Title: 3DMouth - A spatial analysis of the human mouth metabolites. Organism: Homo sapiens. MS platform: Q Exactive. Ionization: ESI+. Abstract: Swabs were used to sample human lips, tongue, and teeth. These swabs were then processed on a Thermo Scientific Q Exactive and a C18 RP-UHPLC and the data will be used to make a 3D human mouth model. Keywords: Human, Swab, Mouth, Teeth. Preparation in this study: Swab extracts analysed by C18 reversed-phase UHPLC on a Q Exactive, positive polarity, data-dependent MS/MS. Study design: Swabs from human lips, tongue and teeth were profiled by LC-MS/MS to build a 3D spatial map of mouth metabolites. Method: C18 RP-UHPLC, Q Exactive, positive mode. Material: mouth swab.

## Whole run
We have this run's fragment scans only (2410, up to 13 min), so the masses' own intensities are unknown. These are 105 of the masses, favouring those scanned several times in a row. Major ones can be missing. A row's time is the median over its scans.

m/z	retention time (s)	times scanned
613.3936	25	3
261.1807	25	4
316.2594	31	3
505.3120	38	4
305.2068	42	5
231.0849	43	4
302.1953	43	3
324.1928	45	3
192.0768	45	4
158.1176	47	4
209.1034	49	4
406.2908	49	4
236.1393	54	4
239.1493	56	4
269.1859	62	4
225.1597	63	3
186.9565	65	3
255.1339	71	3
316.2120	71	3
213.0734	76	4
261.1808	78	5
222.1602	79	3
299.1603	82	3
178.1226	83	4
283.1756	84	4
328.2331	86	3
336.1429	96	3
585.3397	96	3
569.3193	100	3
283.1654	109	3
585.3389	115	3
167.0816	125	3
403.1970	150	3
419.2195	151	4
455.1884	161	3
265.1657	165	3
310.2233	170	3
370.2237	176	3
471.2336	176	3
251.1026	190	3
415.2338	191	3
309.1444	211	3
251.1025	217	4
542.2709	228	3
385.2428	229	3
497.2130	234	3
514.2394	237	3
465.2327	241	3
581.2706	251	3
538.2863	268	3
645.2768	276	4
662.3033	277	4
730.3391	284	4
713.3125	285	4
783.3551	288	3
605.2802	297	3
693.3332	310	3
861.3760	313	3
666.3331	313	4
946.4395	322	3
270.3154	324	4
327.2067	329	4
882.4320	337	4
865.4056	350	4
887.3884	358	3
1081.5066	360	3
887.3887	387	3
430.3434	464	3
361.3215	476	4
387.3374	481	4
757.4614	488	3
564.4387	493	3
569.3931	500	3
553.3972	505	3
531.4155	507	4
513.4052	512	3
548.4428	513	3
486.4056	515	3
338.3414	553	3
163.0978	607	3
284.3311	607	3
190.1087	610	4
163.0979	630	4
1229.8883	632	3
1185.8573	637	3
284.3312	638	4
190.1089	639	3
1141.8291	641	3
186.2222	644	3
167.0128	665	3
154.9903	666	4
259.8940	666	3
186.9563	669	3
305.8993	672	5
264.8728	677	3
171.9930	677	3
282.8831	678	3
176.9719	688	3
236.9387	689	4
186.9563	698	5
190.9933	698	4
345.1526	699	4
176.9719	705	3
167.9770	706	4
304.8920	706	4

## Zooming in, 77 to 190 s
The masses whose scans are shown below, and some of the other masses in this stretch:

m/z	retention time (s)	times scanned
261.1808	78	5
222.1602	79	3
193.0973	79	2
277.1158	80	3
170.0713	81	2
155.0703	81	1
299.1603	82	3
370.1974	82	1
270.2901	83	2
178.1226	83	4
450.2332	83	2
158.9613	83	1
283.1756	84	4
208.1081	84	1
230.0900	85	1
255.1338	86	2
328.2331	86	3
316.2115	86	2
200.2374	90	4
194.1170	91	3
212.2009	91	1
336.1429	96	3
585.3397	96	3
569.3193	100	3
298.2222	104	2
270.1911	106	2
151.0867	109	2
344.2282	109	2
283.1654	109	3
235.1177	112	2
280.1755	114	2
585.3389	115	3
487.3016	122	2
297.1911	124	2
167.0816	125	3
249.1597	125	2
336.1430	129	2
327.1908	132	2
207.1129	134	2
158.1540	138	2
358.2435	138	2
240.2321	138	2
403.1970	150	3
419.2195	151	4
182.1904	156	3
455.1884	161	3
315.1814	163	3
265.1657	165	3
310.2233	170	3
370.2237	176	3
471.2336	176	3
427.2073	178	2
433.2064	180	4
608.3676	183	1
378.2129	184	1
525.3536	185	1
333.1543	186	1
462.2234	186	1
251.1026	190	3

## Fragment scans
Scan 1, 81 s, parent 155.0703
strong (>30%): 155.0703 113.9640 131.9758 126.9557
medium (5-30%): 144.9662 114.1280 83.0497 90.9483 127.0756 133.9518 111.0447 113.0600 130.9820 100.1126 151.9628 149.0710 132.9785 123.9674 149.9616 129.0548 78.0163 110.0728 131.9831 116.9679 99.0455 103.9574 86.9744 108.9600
Losses from the precursor: CO to 127.0756, C2H2O to 113.0600. Ion formula probably C8H11O3+. This scan alone may not settle the call. Much of the strong signal is not assigned to this ion.

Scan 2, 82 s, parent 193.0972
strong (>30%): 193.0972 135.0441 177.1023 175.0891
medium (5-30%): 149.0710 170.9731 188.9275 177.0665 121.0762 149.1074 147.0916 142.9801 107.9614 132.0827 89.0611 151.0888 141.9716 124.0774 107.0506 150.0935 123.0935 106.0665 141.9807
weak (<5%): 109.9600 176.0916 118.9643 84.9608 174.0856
Composition C10H13N2O2+; not identified further. Estimated probability 0.97.

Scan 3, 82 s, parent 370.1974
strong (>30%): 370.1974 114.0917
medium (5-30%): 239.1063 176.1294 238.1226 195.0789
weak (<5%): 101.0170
Ranked ion formulas (unconfirmed): C17H28N3O6+, score 0.17. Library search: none.

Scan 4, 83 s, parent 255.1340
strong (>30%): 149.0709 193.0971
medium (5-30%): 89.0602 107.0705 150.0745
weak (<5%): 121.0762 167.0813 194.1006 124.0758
[M+H]+ of C12H18N2O4; a weak lead is Cc1ccc(NC(=O)OCCOCCO)cc1N or something close to it. Estimated probability 0.51. Likely class: Benzene and substituted derivatives.
Structure candidates for C12H18N2O4 [M+H]+, most likely first:
Cc1ccc(NC(=O)OCCOCCO)cc1N, p=39%
Cc1ccc(N)cc1NC(=O)OCCOCCO, p=21%
Cc1c(N)cccc1NC(=O)OCCOCCO, p=15%
something else, p=25%

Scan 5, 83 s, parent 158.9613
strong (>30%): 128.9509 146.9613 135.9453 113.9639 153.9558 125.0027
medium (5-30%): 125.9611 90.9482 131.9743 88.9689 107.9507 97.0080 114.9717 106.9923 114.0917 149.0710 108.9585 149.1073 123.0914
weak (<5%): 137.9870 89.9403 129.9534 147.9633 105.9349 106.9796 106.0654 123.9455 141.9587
Reads as salt cluster ion. Estimated probability 0.80.

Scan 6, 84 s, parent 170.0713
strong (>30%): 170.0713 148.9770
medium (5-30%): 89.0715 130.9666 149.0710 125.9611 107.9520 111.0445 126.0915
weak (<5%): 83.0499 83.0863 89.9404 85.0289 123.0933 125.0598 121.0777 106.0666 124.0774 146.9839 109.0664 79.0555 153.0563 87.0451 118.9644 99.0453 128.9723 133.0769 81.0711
Small ions: 124.0774 C7H10NO+, 89.0715 C3H9N2O+. No confident formula. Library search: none.

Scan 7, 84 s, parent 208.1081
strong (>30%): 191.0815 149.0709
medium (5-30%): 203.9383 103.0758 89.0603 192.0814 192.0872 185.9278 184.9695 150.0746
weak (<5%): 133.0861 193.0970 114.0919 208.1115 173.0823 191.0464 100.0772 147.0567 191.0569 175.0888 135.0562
Composition C10H14N3O2+; not identified further. Estimated probability 0.96.

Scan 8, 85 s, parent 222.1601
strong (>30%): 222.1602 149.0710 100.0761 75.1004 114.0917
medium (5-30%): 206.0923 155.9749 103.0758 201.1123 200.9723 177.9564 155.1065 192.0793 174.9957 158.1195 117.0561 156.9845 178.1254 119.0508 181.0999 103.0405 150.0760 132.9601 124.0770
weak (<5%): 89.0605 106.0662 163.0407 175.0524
Likely formula C12H19N3O ([M+H]+, ion C12H20N3O+).

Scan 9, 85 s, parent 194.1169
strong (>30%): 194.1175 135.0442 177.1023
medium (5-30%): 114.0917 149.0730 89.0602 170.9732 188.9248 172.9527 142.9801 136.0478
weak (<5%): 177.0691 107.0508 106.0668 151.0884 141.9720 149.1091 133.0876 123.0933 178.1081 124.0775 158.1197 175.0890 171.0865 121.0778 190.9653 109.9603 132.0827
Losses from the precursor: C3H9N to 135.0442. Composition C11H16NO2+; not identified further.

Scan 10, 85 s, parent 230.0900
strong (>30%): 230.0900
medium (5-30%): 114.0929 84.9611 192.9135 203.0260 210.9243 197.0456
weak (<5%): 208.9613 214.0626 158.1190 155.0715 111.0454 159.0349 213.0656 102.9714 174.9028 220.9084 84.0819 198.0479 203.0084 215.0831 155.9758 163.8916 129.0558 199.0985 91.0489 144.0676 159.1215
Losses from the precursor: NH3 to 213.0656. Composition C10H13N3NaO2+; not identified further. This ion alone may not settle the call.

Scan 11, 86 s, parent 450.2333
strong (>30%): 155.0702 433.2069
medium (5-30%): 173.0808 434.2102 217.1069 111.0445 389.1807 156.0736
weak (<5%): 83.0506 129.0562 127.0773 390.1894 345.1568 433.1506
Losses from the precursor: NH3 to 433.2069. [M+NH4]+ of C20H32O10, probably 1,4,7,14,17,20-hexaoxacyclohexacosane-8,13,21,26-tetrone, O=C1CCCCC(=O)OCCOCCOC(=O)CCCCC(=O)OCCOCCO1. Estimated probability 0.74. Likely class: Carboxylic acids and derivatives.
Structure candidates for C20H32O10 [M+NH4]+, most likely first:
1,4,7,14,17,20-hexaoxacyclohexacosane-8,13,21,26-tetrone, O=C1CCCCC(=O)OCCOCCOC(=O)CCCCC(=O)OCCOCCO1, p=74%
something else, p=26%

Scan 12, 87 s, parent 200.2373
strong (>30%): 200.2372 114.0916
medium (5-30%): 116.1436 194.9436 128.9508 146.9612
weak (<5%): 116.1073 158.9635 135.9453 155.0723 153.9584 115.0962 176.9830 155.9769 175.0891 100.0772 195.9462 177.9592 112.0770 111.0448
Ion formula probably C13H30N+.

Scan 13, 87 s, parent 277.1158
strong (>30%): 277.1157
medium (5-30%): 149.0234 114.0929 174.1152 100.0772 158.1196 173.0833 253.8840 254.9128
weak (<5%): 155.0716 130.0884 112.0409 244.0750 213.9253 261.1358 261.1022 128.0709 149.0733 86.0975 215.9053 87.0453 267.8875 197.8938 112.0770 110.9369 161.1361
[M+Na]+ of C12H18N2O4; a weak lead is Cc1ccc(NC(=O)OCCOCCO)cc1N or something close to it. Estimated probability 0.50. Likely class: Benzene and substituted derivatives. This ion alone may not settle the call.

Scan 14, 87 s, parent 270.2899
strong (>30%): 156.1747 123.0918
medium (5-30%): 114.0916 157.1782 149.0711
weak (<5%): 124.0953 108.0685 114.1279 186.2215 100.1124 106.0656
Ion formula probably C16H36N3+.

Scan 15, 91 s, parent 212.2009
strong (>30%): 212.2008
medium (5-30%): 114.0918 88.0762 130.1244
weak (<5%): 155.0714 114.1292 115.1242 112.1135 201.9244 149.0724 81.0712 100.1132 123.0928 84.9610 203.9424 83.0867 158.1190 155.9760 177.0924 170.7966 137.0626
Composition C13H26NO+; not identified further. Estimated probability 0.99.

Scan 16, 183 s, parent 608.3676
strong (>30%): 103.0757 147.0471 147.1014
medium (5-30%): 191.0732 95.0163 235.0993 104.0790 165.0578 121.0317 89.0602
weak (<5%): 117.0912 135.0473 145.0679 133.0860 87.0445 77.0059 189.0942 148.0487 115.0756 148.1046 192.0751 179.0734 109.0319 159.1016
Ion formula probably C26H58NO12S+. Estimated probability 0.85.

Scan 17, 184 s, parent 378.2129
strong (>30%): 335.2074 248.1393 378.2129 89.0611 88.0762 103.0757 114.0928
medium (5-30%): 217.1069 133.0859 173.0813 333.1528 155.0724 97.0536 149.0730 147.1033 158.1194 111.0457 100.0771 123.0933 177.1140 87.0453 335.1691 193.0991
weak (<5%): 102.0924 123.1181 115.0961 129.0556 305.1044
Losses from the precursor: HNCO to 335.2074. Ion formula probably C17H32NO8+. This scan alone may not settle the call. Estimated probability 0.79.

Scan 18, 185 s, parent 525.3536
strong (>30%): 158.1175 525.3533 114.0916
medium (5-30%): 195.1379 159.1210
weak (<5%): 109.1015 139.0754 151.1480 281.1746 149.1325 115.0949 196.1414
Ion formula probably C28H49N2O7+. Estimated probability 0.60.

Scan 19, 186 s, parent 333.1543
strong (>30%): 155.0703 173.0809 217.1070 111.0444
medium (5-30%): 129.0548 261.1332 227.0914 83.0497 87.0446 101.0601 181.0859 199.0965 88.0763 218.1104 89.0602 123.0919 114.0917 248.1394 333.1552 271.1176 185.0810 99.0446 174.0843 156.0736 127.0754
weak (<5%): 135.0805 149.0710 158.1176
Likely formula C15H24O8 ([M+H]+, ion C15H25O8+). Estimated probability 0.77.

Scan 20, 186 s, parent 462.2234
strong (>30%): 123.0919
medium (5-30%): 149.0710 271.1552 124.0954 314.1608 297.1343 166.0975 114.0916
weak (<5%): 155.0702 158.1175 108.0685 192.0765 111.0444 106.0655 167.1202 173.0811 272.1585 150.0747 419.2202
Ranked ion formulas (unconfirmed): C23H32N3O7+, score 0.16. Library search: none.

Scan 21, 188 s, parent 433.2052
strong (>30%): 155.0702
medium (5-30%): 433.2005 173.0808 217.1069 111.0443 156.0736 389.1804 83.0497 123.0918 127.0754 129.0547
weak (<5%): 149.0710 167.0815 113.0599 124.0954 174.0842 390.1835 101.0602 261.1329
Tentatively 1,4,7,14,17,20-hexaoxacyclohexacosane-8,13,21,26-tetrone, O=C1CCCCC(=O)OCCOCCOC(=O)CCCCC(=O)OCCOCCO1 (C20H32O10, [M+H]+). Estimated probability 0.67. Likely class: Carboxylic acids and derivatives.
Structure candidates for C20H32O10 [M+H]+, most likely first:
1,4,7,14,17,20-hexaoxacyclohexacosane-8,13,21,26-tetrone, O=C1CCCCC(=O)OCCOCCOC(=O)CCCCC(=O)OCCOCCO1, p=67%
something else, p=33%

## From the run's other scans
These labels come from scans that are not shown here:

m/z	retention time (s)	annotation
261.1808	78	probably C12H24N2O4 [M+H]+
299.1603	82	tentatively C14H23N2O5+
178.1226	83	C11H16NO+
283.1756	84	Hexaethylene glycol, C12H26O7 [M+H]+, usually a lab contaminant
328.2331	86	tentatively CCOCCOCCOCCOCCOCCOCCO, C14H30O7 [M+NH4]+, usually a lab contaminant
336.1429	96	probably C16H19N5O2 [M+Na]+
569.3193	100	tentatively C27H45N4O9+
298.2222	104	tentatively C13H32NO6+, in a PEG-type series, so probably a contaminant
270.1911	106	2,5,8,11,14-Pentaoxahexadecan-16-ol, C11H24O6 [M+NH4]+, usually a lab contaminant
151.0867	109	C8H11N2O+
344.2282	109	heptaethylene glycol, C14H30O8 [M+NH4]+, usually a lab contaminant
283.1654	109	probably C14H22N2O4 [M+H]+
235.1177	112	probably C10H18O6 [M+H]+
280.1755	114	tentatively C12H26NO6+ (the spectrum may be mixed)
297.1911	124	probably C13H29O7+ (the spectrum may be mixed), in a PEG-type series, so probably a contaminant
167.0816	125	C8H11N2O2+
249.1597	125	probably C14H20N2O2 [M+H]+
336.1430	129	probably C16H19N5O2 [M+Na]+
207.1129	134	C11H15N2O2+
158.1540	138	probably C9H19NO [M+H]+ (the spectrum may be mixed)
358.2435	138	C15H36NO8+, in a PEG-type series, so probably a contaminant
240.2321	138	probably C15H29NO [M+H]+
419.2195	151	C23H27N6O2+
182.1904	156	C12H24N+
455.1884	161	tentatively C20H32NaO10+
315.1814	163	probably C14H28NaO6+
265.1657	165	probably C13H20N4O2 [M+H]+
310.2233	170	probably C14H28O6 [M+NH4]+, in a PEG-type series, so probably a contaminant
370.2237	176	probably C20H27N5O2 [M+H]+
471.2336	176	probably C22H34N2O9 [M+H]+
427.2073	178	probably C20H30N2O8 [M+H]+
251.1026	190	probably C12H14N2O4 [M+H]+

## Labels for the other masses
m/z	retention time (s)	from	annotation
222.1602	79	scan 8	probably C12H19N3O [M+H]+
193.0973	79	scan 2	C10H13N2O2+
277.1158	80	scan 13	tentatively Cc1ccc(NC(=O)OCCOCCO)cc1N or an isomer, C12H18N2O4 [M+Na]+
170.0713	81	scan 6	unknown
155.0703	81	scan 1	tentatively C8H11O3+ (the spectrum may be mixed)
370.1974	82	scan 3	unknown
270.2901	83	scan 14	tentatively C16H36N3+
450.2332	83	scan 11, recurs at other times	likely 1,4,7,14,17,20-hexaoxacyclohexacosane-8,13,21,26-tetrone, C20H32O10 [M+NH4]+, usually a lab contaminant (perhaps background, or a peak's tail)
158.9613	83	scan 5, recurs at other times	probably a salt cluster ion (perhaps background, or a peak's tail)
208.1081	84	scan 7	C10H14N3O2+
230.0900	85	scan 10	probably C10H13N3NaO2+
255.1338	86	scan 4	tentatively Cc1ccc(NC(=O)OCCOCCO)cc1N or an isomer, C12H18N2O4 [M+H]+
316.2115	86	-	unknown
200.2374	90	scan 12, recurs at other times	tentatively C13H30N+ (perhaps background, or a peak's tail)
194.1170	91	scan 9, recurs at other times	probably C11H16NO2+ (perhaps background, or a peak's tail)
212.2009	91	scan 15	C13H26NO+
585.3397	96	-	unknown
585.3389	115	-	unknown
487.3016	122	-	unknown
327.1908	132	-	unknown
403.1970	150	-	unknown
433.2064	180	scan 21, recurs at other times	tentatively 1,4,7,14,17,20-hexaoxacyclohexacosane-8,13,21,26-tetrone, C20H32O10 [M+H]+, usually a lab contaminant (perhaps background, or a peak's tail)
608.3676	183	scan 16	tentatively C26H58NO12S+, in a PEG-type series, so probably a contaminant
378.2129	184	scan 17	tentatively C17H32NO8+
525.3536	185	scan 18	tentatively C28H49N2O7+
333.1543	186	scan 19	probably C15H24O8 [M+H]+
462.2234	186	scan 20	unknown